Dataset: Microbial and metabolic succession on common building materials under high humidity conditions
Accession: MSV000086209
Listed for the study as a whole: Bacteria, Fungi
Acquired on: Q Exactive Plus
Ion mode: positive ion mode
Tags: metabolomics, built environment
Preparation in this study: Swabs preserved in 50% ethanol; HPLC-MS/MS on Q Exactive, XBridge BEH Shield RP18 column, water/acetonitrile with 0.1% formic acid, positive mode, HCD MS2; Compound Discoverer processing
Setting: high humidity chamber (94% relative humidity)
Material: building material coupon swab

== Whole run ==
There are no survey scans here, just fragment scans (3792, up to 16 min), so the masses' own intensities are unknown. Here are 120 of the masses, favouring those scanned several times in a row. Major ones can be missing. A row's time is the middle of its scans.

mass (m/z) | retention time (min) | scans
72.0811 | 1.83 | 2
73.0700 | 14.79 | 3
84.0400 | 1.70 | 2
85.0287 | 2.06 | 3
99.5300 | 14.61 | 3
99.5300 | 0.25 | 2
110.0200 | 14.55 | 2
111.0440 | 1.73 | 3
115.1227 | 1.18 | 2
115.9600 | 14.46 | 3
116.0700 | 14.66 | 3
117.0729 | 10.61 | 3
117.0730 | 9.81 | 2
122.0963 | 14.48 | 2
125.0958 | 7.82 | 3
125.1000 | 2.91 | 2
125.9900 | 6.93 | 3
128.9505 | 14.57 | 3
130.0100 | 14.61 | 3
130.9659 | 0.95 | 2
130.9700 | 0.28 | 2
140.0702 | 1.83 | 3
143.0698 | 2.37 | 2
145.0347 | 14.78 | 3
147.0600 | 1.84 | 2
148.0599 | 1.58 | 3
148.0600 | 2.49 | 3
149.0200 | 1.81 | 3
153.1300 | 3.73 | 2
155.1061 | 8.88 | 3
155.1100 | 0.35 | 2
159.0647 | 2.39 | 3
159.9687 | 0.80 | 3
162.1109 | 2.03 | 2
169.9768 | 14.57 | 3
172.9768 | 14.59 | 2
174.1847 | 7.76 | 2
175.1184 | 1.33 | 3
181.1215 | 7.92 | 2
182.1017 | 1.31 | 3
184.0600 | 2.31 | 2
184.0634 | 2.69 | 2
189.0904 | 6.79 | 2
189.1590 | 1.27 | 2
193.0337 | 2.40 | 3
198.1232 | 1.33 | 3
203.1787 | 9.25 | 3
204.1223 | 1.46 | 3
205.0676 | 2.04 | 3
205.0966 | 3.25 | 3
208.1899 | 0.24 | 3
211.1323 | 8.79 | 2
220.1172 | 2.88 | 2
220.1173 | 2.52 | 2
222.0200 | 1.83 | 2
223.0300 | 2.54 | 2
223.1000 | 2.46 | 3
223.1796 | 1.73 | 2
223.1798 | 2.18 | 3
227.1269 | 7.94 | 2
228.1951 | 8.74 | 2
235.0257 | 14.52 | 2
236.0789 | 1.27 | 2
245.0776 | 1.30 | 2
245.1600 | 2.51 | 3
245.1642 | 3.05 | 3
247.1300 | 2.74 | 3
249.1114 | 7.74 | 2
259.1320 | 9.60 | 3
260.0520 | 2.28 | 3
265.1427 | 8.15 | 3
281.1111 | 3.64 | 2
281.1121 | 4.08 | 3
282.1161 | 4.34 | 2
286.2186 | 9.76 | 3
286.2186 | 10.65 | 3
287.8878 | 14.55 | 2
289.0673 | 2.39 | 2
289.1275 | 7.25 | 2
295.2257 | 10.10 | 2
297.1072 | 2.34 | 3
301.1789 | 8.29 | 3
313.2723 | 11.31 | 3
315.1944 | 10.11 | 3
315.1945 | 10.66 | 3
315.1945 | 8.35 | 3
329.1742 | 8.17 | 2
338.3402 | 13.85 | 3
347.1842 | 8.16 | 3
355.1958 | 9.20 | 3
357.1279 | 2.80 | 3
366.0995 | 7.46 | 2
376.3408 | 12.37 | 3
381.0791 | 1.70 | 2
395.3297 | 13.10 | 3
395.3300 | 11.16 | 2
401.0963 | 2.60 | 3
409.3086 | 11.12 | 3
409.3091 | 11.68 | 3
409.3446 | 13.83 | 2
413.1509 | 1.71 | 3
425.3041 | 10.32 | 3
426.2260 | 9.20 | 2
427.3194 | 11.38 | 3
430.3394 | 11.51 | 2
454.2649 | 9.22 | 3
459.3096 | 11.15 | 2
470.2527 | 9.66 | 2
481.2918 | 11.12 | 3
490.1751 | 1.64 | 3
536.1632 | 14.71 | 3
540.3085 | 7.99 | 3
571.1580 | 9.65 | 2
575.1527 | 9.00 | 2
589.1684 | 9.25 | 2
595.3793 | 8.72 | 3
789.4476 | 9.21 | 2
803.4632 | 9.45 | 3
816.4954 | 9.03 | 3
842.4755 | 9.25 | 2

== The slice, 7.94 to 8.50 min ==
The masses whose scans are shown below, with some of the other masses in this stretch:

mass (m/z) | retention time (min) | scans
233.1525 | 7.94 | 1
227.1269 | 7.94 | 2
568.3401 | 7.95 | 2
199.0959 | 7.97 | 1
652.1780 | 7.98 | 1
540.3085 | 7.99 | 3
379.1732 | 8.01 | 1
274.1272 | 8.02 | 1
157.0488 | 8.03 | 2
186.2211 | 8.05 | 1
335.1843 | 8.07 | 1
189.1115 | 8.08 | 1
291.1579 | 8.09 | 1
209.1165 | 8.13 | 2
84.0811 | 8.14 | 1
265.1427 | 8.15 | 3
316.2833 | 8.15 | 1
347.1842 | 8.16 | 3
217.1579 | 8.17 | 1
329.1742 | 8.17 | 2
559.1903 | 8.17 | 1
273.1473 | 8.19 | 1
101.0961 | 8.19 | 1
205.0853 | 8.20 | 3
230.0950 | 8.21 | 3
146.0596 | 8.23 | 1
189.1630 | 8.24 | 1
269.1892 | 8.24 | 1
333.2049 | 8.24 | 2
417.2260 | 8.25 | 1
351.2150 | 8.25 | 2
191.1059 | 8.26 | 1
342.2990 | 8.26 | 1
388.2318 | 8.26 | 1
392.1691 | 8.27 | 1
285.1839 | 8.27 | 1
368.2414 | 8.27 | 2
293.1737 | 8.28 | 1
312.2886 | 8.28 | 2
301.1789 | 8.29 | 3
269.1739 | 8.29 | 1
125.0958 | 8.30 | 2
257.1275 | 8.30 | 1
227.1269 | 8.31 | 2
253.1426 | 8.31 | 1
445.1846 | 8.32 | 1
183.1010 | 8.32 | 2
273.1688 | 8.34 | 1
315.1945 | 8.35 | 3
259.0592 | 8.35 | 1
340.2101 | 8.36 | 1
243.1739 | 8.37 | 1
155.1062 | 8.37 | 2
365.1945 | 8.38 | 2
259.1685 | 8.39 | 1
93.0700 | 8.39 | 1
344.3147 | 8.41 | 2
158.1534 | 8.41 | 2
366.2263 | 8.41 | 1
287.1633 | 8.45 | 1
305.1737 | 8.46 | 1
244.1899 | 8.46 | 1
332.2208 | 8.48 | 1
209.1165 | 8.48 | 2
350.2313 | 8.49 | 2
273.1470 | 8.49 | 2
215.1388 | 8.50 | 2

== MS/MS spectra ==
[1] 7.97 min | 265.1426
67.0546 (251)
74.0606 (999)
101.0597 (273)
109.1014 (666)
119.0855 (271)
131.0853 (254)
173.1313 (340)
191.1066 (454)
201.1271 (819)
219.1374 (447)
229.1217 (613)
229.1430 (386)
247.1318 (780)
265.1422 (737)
C15H21O4+; most likely C15H20O4 as [M+H]+. No structure assigned.
Fragment ions:
- m/z 67.0546 C5H7+ (loss of C10H14O4)
- m/z 101.0597 C5H9O2+ (loss of C10H12O2)
- m/z 109.1014 C8H13+ (loss of C7H8O4)
- m/z 119.0855 C9H11+ (loss of C6H10O4)
- m/z 131.0853 C10H11+ (loss of C5H10O4)
- m/z 191.1066 C12H15O2+ (loss of C3H6O2)
- m/z 201.1271 C14H17O+ (loss of CH2O2 + H2O)
- m/z 219.1374 C14H19O2+ (loss of CH2O2)
- m/z 229.1217 C15H17O2+ (loss of 2 H2O)
- m/z 247.1318 C15H19O3+ (loss of H2O)
- m/z 265.1422 precursor
Ranked candidates for C15H20O4 [M+H]+:
- C=C1C(=O)OCC1CC=C(C)CC1CC(C)C(=O)O1 (44%)
- other (56%)

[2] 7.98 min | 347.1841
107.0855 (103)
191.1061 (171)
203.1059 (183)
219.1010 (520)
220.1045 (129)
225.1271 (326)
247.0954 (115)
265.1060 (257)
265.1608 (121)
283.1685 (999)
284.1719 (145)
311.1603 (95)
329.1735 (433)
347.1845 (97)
The ion is C20H27O5+.
Fragment ions:
- m/z 107.0855 C8H11+
- m/z 191.1061 C12H15O2+ (loss of C8H12O3)
- m/z 203.1059 C13H15O2+ (loss of C7H12O3)
- m/z 219.1010 C13H15O3+ (loss of C7H12O2)
- m/z 225.1271 C16H17O+ (loss of C4H10O4)
- m/z 247.0954 C14H15O4+ (loss of C6H12O)
- m/z 265.1060 C14H17O5+ (loss of C6H10)
- m/z 283.1685 C19H23O2+ (loss of CH2O2 + H2O)
- m/z 329.1735 C20H25O4+ (loss of H2O)
- m/z 347.1845 precursor

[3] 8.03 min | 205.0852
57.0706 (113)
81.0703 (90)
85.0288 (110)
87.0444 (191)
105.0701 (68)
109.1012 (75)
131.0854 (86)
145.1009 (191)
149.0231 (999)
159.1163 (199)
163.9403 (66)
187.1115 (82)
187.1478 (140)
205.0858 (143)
The ion is C12H13O3+.
Fragment ions:
- m/z 57.0706 C4H9+ (loss of C8H4O3)
- m/z 81.0703 C6H9+ (loss of C6H4O3)
- m/z 85.0288 C4H5O2+ (loss of C8H8O)
- m/z 87.0444 C4H7O2+ (loss of C8H6O)
- m/z 105.0701 C8H9+ (loss of C4H4O3)
- m/z 131.0854 C10H11+ (loss of C2H2O3)
- m/z 149.0231 C8H5O3+ (loss of C4H8)
- m/z 205.0858 precursor

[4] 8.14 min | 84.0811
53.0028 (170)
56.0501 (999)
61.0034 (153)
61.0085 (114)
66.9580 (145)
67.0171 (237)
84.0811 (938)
The ion is C5H10N+.
Fragment ions:
- m/z 56.0501 C3H6N+ (loss of C2H4)
- m/z 84.0811 precursor
Ranked candidates for C5H9N [M+H]+:
- 2-Methylbutyronitrile, CCC(C)C#N (13%)
- 2-ethylidenecyclopropan-1-amine, CC=C1CC1N (6%)
- 2-methyl-3-methylideneazetidine, C=C1CNC1C (6%)
- 2,4-dimethyl-1,2-dihydroazete, CC1=CC(C)N1 (4%)
- N-(1-methylcyclopropyl)methanimine, C=NC1(C)CC1 (4%)
- other (67%)

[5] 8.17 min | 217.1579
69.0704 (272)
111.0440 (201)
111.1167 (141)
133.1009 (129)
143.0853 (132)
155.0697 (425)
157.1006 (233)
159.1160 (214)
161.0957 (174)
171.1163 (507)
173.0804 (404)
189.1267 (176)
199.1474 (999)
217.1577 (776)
The ion is C15H21O+.
Fragment ions:
- m/z 69.0704 C5H9+ (loss of C10H12O)
- m/z 111.1167 C8H15+ (loss of C7H6O)
- m/z 133.1009 C10H13+ (loss of C5H8O)
- m/z 143.0853 C11H11+ (loss of C4H10O)
- m/z 157.1006 C12H13+ (loss of C3H8O)
- m/z 159.1160 C12H15+ (loss of C3H6O)
- m/z 161.0957 C11H13O+ (loss of C4H8)
- m/z 171.1163 C13H15+ (loss of C2H6O)
- m/z 189.1267 C13H17O+ (loss of C2H4)
- m/z 199.1474 C15H19+ (loss of H2O)
- m/z 217.1577 precursor

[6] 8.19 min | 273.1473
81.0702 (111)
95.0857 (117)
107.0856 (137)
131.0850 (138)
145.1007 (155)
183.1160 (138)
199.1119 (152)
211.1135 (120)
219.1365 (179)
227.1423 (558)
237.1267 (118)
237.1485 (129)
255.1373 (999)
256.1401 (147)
The ion is C17H21O3+.
Fragment ions:
- m/z 81.0702 C6H9+ (loss of C11H12O3)
- m/z 95.0857 C7H11+ (loss of C10H10O3)
- m/z 107.0856 C8H11+ (loss of C9H10O3)
- m/z 131.0850 C10H11+ (loss of C7H10O3)
- m/z 145.1007 C11H13+ (loss of C6H8O3)
- m/z 183.1160 C14H15+ (loss of C3H6O3)
- m/z 199.1119 C14H15O+ (loss of C3H6O2)
- m/z 227.1423 C16H19O+ (loss of CH2O2)
- m/z 237.1267 C17H17O+ (loss of 2 H2O)
- m/z 255.1373 C17H19O2+ (loss of H2O)

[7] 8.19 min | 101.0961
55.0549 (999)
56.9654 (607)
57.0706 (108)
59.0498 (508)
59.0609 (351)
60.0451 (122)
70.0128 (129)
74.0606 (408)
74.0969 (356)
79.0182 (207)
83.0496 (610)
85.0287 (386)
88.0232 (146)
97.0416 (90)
Tentative composition C6H13O+. A better scan would help confirm this.

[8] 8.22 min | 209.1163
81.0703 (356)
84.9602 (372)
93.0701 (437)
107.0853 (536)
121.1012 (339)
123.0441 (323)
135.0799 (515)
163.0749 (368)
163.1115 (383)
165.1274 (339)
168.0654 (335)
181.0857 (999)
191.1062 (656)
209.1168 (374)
The ion is C12H17O3+.
Fragment ions:
- m/z 81.0703 C6H9+ (loss of C6H8O3)
- m/z 93.0701 C7H9+ (loss of C5H8O3)
- m/z 107.0853 C8H11+ (loss of C4H6O3)
- m/z 121.1012 C9H13+ (loss of C3H4O3)
- m/z 123.0441 C7H7O2+ (loss of C5H10O)
- m/z 135.0799 C9H11O+ (loss of C3H6O2)
- m/z 163.0749 C10H11O2+ (loss of C2H6O)
- m/z 163.1115 C11H15O+ (loss of CH2O2)
- m/z 165.1274 C11H17O+ (loss of CO2)
- m/z 181.0857 C10H13O3+ (loss of C2H4)
- m/z 191.1062 C12H15O2+ (loss of H2O)
- m/z 209.1168 precursor

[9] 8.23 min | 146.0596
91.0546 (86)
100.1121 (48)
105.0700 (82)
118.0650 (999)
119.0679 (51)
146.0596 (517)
The ion is C9H8NO+.
Fragment ions:
- m/z 91.0546 C7H7+ (loss of C2HNO)
- m/z 118.0650 C8H8N+ (loss of CO)
- m/z 146.0596 precursor

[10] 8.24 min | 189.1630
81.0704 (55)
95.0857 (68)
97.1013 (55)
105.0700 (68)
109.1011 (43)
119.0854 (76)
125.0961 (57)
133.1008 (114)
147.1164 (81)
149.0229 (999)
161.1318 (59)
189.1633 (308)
Tentative composition C14H21+. Much of the strong signal is not assigned to this ion.

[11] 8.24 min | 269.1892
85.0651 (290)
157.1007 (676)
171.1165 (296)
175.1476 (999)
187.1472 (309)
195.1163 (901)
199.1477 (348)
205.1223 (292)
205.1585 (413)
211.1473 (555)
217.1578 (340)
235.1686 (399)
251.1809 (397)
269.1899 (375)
The ion is C19H25O+.
Fragment ions:
- m/z 85.0651 C5H9O+ (loss of C14H16)
- m/z 157.1007 C12H13+ (loss of C7H12O)
- m/z 171.1165 C13H15+ (loss of C6H10O)
- m/z 175.1476 C13H19+ (loss of C6H6O)
- m/z 187.1472 C14H19+ (loss of C5H6O)
- m/z 195.1163 C15H15+ (loss of C4H10O)
- m/z 199.1477 C15H19+ (loss of C4H6O)
- m/z 205.1585 C14H21O+ (loss of C5H4)
- m/z 211.1473 C16H19+ (loss of C3H6O)
- m/z 217.1578 C15H21O+ (loss of C4H4)
- m/z 269.1899 precursor

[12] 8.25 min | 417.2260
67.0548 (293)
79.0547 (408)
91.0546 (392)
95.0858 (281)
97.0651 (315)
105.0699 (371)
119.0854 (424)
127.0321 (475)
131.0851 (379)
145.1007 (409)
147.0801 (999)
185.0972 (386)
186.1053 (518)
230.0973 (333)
[M+H]+ of C24H32O6; best candidate, uncertain: Bufarenogin, CC12CCC(O)CC1CCC1C2C(=O)C(O)C2(C)C(c3ccc(=O)oc3)CCC12O.
Fragment ions:
- m/z 67.0548 C5H7+
- m/z 79.0547 C6H7+
- m/z 91.0546 C7H7+
- m/z 95.0858 C7H11+
- m/z 97.0651 C6H9O+
- m/z 105.0699 C8H9+
- m/z 119.0854 C9H11+
- m/z 131.0851 C10H11+
- m/z 145.1007 C11H13+
- m/z 147.0801 C10H11O+
Ranked candidates for C24H32O6 [M+H]+:
- Bufarenogin, CC12CCC(O)CC1CCC1C2C(=O)C(O)C2(C)C(c3ccc(=O)oc3)CCC12O (52%)
- other (48%)

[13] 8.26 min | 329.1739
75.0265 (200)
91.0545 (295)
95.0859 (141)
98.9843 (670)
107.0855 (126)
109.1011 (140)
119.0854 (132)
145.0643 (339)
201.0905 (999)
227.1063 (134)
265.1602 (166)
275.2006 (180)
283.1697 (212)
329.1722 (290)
C20H25O4+; most likely C20H24O4 as [M+H]+. No structure assigned.
Fragment ions:
- m/z 91.0545 C7H7+
- m/z 95.0859 C7H11+
- m/z 107.0855 C8H11+
- m/z 109.1011 C8H13+
- m/z 119.0854 C9H11+
- m/z 145.0643 C10H9O+ (loss of C10H16O3)
- m/z 201.0905 C13H13O2+ (loss of C7H12O2)
- m/z 227.1063 C15H15O2+ (loss of C5H10O2)
- m/z 283.1697 C19H23O2+ (loss of CH2O2)
- m/z 329.1722 precursor

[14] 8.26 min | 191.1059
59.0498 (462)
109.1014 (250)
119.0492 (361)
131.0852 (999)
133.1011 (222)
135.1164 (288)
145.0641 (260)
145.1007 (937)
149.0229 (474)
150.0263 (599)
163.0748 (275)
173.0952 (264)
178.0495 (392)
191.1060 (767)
The ion is C12H15O2+.
Fragment ions:
- m/z 59.0498 C3H7O+ (loss of C9H8O)
- m/z 109.1014 C8H13+ (loss of C4H2O2)
- m/z 119.0492 C8H7O+ (loss of C4H8O)
- m/z 131.0852 C10H11+ (loss of C2H4O2)
- m/z 133.1011 C10H13+ (loss of C2H2O2)
- m/z 135.1164 C10H15+ (loss of C2O2)
- m/z 145.0641 C10H9O+ (loss of C2H6O)
- m/z 145.1007 C11H13+ (loss of CH2O2)
- m/z 163.0748 C10H11O2+ (loss of C2H4)
- m/z 173.0952 C12H13O+ (loss of H2O)
- m/z 191.1060 precursor

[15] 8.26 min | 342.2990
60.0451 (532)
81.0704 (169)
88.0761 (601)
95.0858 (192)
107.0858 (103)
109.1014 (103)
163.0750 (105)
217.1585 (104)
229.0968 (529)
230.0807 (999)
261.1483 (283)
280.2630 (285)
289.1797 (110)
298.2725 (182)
Tentative composition C20H40NO3+.

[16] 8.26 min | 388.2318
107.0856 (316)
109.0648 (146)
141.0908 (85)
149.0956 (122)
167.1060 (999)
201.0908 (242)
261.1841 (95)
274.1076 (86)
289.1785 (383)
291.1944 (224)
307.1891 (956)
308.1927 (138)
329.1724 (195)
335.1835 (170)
C19H34NO7+; most likely C19H30O7 as [M+NH4]+. No structure assigned.
Fragment ions:
- m/z 107.0856 C8H11+
- m/z 109.0648 C7H9O+
- m/z 141.0908 C8H13O2+
- m/z 149.0956 C10H13O+
- m/z 167.1060 C10H15O2+
- m/z 201.0908 C13H13O2+
- m/z 261.1841 C17H25O2+
- m/z 289.1785 C18H25O3+
- m/z 291.1944 C18H27O3+
- m/z 307.1891 C18H27O4+

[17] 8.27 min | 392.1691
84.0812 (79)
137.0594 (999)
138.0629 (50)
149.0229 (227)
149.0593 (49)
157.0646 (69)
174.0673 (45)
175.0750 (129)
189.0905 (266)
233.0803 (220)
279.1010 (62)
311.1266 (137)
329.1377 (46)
The ion is C20H26NO7+.
Fragment ions:
- m/z 137.0594 C8H9O2+
- m/z 149.0229 C8H5O3+
- m/z 149.0593 C9H9O2+
- m/z 157.0646 C11H9O+
- m/z 175.0750 C11H11O2+
- m/z 189.0905 C12H13O2+
- m/z 233.0803 C13H13O4+ (loss of C7H13NO3)
- m/z 279.1010 C18H15O3+
- m/z 311.1266 C19H19O4+
- m/z 329.1377 C19H21O5+ (loss of CH5NO2)

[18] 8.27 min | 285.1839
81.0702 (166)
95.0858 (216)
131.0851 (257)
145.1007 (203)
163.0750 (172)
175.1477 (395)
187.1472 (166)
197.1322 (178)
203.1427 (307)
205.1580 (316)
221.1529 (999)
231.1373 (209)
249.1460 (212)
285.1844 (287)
The ion is C19H25O2+.
Fragment ions:
- m/z 81.0702 C6H9+
- m/z 95.0858 C7H11+ (loss of C12H14O2)
- m/z 131.0851 C10H11+ (loss of C9H14O2)
- m/z 145.1007 C11H13+ (loss of C8H12O2)
- m/z 163.0750 C10H11O2+ (loss of C9H14)
- m/z 175.1477 C13H19+ (loss of C6H6O2)
- m/z 187.1472 C14H19+ (loss of C5H6O2)
- m/z 197.1322 C15H17+ (loss of C4H8O2)
- m/z 203.1427 C14H19O+ (loss of C5H6O)
- m/z 205.1580 C14H21O+ (loss of C5H4O)
- m/z 221.1529 C14H21O2+ (loss of C5H4)
- m/z 231.1373 C15H19O2+ (loss of C4H6)
- m/z 285.1844 precursor

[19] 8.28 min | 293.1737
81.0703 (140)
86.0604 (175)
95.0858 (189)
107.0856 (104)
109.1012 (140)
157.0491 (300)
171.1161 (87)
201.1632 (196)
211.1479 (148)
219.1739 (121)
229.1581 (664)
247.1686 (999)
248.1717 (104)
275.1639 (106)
C17H25O4+; most likely C17H24O4 as [M+H]+. No structure assigned.
Fragment ions:
- m/z 81.0703 C6H9+
- m/z 95.0858 C7H11+ (loss of C10H14O4)
- m/z 107.0856 C8H11+ (loss of C9H14O4)
- m/z 109.1012 C8H13+ (loss of C9H12O4)
- m/z 157.0491 C7H9O4+ (loss of C10H16)
- m/z 171.1161 C13H15+ (loss of C4H10O4)
- m/z 201.1632 C15H21+ (loss of C2H4O4)
- m/z 211.1479 C16H19+
- m/z 219.1739 C15H23O+ (loss of C2H2O3)
- m/z 229.1581 C16H21O+ (loss of CH2O2 + H2O)
- m/z 247.1686 C16H23O2+ (loss of CH2O2)
- m/z 275.1639 C17H23O3+ (loss of H2O)
Ranked candidates for C17H24O4 [M+H]+:
- Aquilarabietic acid K, CC1(C(=O)O)CCCC2(C)C3CCC(=O)CC3C(=O)CC12 (21%)
- CC1(C(=O)O)CCCC2(C)C1CCC13OC1C(=O)CCC23 (4%)
- other (75%)

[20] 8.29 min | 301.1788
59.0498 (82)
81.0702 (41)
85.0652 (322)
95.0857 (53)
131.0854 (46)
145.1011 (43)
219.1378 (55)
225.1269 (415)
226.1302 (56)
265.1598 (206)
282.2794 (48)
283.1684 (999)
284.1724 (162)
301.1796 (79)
The ion is C19H25O3+.
Fragment ions:
- m/z 59.0498 C3H7O+
- m/z 81.0702 C6H9+
- m/z 85.0652 C5H9O+
- m/z 95.0857 C7H11+
- m/z 131.0854 C10H11+ (loss of C9H14O3)
- m/z 145.1011 C11H13+ (loss of C8H12O3)
- m/z 219.1378 C14H19O2+ (loss of C5H6O)
- m/z 225.1269 C16H17O+ (loss of C3H8O2)
- m/z 283.1684 C19H23O2+ (loss of H2O)
- m/z 301.1796 precursor

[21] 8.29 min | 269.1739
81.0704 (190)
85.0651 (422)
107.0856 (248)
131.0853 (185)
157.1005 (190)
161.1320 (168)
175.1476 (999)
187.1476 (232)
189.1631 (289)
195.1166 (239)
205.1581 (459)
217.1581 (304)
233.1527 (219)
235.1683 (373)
The ion is C15H25O4+.
Fragment ions:
- m/z 81.0704 C6H9+ (loss of C9H16O4)
- m/z 85.0651 C5H9O+ (loss of C10H16O3)
- m/z 107.0856 C8H11+ (loss of C7H14O4)
- m/z 131.0853 C10H11+
- m/z 157.1005 C12H13+
- m/z 161.1320 C12H17+ (loss of C3H8O4)
- m/z 175.1476 C13H19+ (loss of C2H6O4)
- m/z 187.1476 C14H19+
- m/z 189.1631 C14H21+ (loss of CH4O4)
- m/z 205.1581 C14H21O+ (loss of CH2O2 + H2O)
- m/z 233.1527 C15H21O2+ (loss of 2 H2O)

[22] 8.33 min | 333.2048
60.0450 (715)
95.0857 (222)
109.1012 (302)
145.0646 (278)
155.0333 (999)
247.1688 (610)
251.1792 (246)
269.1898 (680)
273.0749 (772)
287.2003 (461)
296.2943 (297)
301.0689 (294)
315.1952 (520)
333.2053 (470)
The ion is C20H29O4+.
Fragment ions:
- m/z 95.0857 C7H11+
- m/z 109.1012 C8H13+
- m/z 145.0646 C10H9O+ (loss of C10H20O3)
- m/z 155.0333 C7H7O4+ (loss of C13H22)
- m/z 247.1688 C16H23O2+ (loss of C4H6O2)
- m/z 251.1792 C19H23+
- m/z 269.1898 C19H25O+ (loss of CH2O2 + H2O)
- m/z 287.2003 C19H27O2+ (loss of CH2O2)
- m/z 315.1952 C20H27O3+ (loss of H2O)
- m/z 333.2053 precursor

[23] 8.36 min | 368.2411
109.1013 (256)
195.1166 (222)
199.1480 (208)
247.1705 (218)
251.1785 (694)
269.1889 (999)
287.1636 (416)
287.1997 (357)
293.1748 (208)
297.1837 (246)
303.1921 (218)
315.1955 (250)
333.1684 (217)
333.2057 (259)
C20H34NO5+; most likely C20H30O5 as [M+NH4]+. No structure assigned.
Fragment ions:
- m/z 109.1013 C8H13+
- m/z 195.1166 C15H15+
- m/z 199.1480 C15H19+
- m/z 251.1785 C19H23+
- m/z 269.1889 C19H25O+
- m/z 287.1636 C18H23O3+
- m/z 287.1997 C19H27O2+
- m/z 293.1748 C17H25O4+ (loss of C3H9NO)
- m/z 297.1837 C20H25O2+
- m/z 315.1955 C20H27O3+ (loss of 2 H2O + NH3)
- m/z 333.2057 C20H29O4+ (loss of H2O + NH3)

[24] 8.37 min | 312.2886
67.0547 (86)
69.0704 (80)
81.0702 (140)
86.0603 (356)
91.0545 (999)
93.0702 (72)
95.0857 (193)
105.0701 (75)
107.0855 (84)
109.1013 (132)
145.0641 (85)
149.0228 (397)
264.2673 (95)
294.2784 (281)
Tentatively the lipid SPB 19:2;O2 (C19H37NO2, [M+H]+).
Fragment ions:
- m/z 67.0547 C5H7+
- m/z 69.0704 C5H9+
- m/z 81.0702 C6H9+
- m/z 86.0603 C4H8NO+
- m/z 91.0545 C7H7+
- m/z 93.0702 C7H9+
- m/z 95.0857 C7H11+
- m/z 105.0701 C8H9+
- m/z 107.0855 C8H11+
- m/z 109.1013 C8H13+
- m/z 264.2673 C18H34N+ (loss of CH4O2)
- m/z 294.2784 C19H36NO+ (loss of H2O)

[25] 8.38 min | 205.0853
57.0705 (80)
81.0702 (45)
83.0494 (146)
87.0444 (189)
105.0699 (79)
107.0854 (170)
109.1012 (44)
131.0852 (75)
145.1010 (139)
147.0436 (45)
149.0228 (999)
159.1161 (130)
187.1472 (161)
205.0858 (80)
The ion is C12H13O3+.
Fragment ions:
- m/z 57.0705 C4H9+ (loss of C8H4O3)
- m/z 81.0702 C6H9+ (loss of C6H4O3)
- m/z 83.0494 C5H7O+ (loss of C7H6O2)
- m/z 87.0444 C4H7O2+ (loss of C8H6O)
- m/z 105.0699 C8H9+ (loss of C4H4O3)
- m/z 107.0854 C8H11+ (loss of C4H2O3)
- m/z 131.0852 C10H11+ (loss of C2H2O3)
- m/z 147.0436 C9H7O2+ (loss of C3H6O)
- m/z 149.0228 C8H5O3+ (loss of C4H8)
- m/z 205.0858 precursor

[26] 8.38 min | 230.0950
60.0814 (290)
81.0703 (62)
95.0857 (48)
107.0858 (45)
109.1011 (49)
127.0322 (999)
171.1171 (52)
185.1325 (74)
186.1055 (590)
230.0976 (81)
The ion is C9H16N3O2S+.
Fragment ions:
- m/z 60.0814 C3H10N+ (loss of C6H6N2O2S)
- m/z 81.0703 C6H9+ (loss of C3H7N3O2S)
- m/z 95.0857 C7H11+ (loss of C2H5N3O2S)
- m/z 107.0858 C8H11+ (loss of CH5N3O2S)
- m/z 109.1011 C8H13+ (loss of CH3N3O2S)
- m/z 127.0322 C5H7N2S+ (loss of C4H9NO2)
- m/z 186.1055 C8H16N3S+ (loss of CO2)
- m/z 230.0976 precursor

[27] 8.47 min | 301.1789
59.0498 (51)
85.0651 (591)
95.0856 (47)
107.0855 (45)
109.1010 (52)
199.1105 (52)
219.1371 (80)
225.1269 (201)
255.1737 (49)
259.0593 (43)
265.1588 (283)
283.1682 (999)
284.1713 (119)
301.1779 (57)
The ion is C19H25O3+.
Fragment ions:
- m/z 59.0498 C3H7O+
- m/z 85.0651 C5H9O+
- m/z 95.0856 C7H11+
- m/z 107.0855 C8H11+ (loss of C11H14O3)
- m/z 109.1010 C8H13+ (loss of C11H12O3)
- m/z 219.1371 C14H19O2+ (loss of C5H6O)
- m/z 225.1269 C16H17O+ (loss of C3H8O2)
- m/z 255.1737 C18H23O+ (loss of CH2O2)
- m/z 265.1588 C19H21O+ (loss of 2 H2O)
- m/z 283.1682 C19H23O2+ (loss of H2O)
- m/z 301.1779 precursor

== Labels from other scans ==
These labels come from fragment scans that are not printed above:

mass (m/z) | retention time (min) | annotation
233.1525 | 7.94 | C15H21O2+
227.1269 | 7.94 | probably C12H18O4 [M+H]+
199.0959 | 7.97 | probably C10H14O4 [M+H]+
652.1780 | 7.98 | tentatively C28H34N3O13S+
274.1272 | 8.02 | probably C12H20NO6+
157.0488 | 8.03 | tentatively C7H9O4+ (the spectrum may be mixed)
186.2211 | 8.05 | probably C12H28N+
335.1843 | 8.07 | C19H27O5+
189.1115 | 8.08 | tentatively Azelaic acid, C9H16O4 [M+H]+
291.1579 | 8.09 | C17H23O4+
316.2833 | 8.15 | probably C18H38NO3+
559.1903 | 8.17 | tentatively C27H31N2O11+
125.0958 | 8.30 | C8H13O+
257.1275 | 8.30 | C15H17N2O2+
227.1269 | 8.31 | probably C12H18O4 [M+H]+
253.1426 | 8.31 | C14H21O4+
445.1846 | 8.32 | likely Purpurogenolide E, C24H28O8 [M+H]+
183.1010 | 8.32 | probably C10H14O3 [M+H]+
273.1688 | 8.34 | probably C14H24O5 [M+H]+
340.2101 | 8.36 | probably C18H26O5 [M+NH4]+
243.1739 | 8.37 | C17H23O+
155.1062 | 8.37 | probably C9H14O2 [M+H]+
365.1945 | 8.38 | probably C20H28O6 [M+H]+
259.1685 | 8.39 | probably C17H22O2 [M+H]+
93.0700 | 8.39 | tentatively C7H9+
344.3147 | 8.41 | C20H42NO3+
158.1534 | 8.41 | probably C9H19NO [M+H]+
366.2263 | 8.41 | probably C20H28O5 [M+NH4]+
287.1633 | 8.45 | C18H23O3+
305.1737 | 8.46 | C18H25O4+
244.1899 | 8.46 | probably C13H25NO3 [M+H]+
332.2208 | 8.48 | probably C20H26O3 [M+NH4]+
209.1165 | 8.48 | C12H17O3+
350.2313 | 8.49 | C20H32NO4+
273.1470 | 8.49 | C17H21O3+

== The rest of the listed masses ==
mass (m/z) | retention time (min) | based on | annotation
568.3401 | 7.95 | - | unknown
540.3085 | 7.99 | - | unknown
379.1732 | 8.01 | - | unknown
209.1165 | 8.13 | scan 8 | C12H17O3+
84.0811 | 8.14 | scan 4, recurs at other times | C5H10N+ (perhaps background, or a peak's tail)
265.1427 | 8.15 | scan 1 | probably C15H20O4 [M+H]+
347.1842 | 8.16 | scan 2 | C20H27O5+
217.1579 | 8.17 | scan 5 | C15H21O+
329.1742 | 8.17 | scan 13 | probably C20H24O4 [M+H]+
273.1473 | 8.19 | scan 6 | C17H21O3+
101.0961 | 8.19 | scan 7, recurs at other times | tentatively C6H13O+ (perhaps background, or a peak's tail)
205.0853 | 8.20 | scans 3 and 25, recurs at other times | C12H13O3+ (perhaps background, or a peak's tail)
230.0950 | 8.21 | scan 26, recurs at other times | C9H16N3O2S+ (perhaps background, or a peak's tail)
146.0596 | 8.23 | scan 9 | C9H8NO+
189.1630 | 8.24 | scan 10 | tentatively C14H21+ (the spectrum may be mixed)
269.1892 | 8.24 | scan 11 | C19H25O+
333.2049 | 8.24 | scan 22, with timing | probably [M+H-H2O]+ of the molecule that gives 368.2414 (C20H30O5)
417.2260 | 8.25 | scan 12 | tentatively Bufarenogin, C24H32O6 [M+H]+
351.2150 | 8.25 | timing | probably [M+H]+ of the molecule that gives 368.2414 (C20H30O5)
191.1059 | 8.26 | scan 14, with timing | probably [M+H-2H2O]+ of the molecule that gives 227.1269 (C12H18O4)
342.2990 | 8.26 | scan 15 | tentatively C20H40NO3+
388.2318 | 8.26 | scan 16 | probably C19H30O7 [M+NH4]+
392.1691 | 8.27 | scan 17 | C20H26NO7+
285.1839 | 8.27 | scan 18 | C19H25O2+
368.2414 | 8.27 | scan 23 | probably C20H30O5 [M+NH4]+
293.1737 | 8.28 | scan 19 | probably C17H24O4 [M+H]+
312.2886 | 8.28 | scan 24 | tentatively SPB 19:2;O2, C19H37NO2 [M+H]+
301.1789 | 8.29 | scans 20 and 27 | C19H25O3+
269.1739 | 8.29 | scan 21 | C15H25O4+
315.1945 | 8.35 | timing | probably [M+H-2H2O]+ of the molecule that gives 368.2414 (C20H30O5)
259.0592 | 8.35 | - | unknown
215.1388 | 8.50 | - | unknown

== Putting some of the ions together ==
- At 8.27 min, 4 masses probably come from one molecule, C20H30O5: 368.2414 [M+NH4]+, 351.2150 [M+H]+, 333.2049 [M+H-H2O]+ and 315.1945 [M+H-2H2O]+.
- At 8.31 min, 2 masses probably come from one molecule, C12H18O4: 227.1269 [M+H]+ and 191.1059 [M+H-2H2O]+.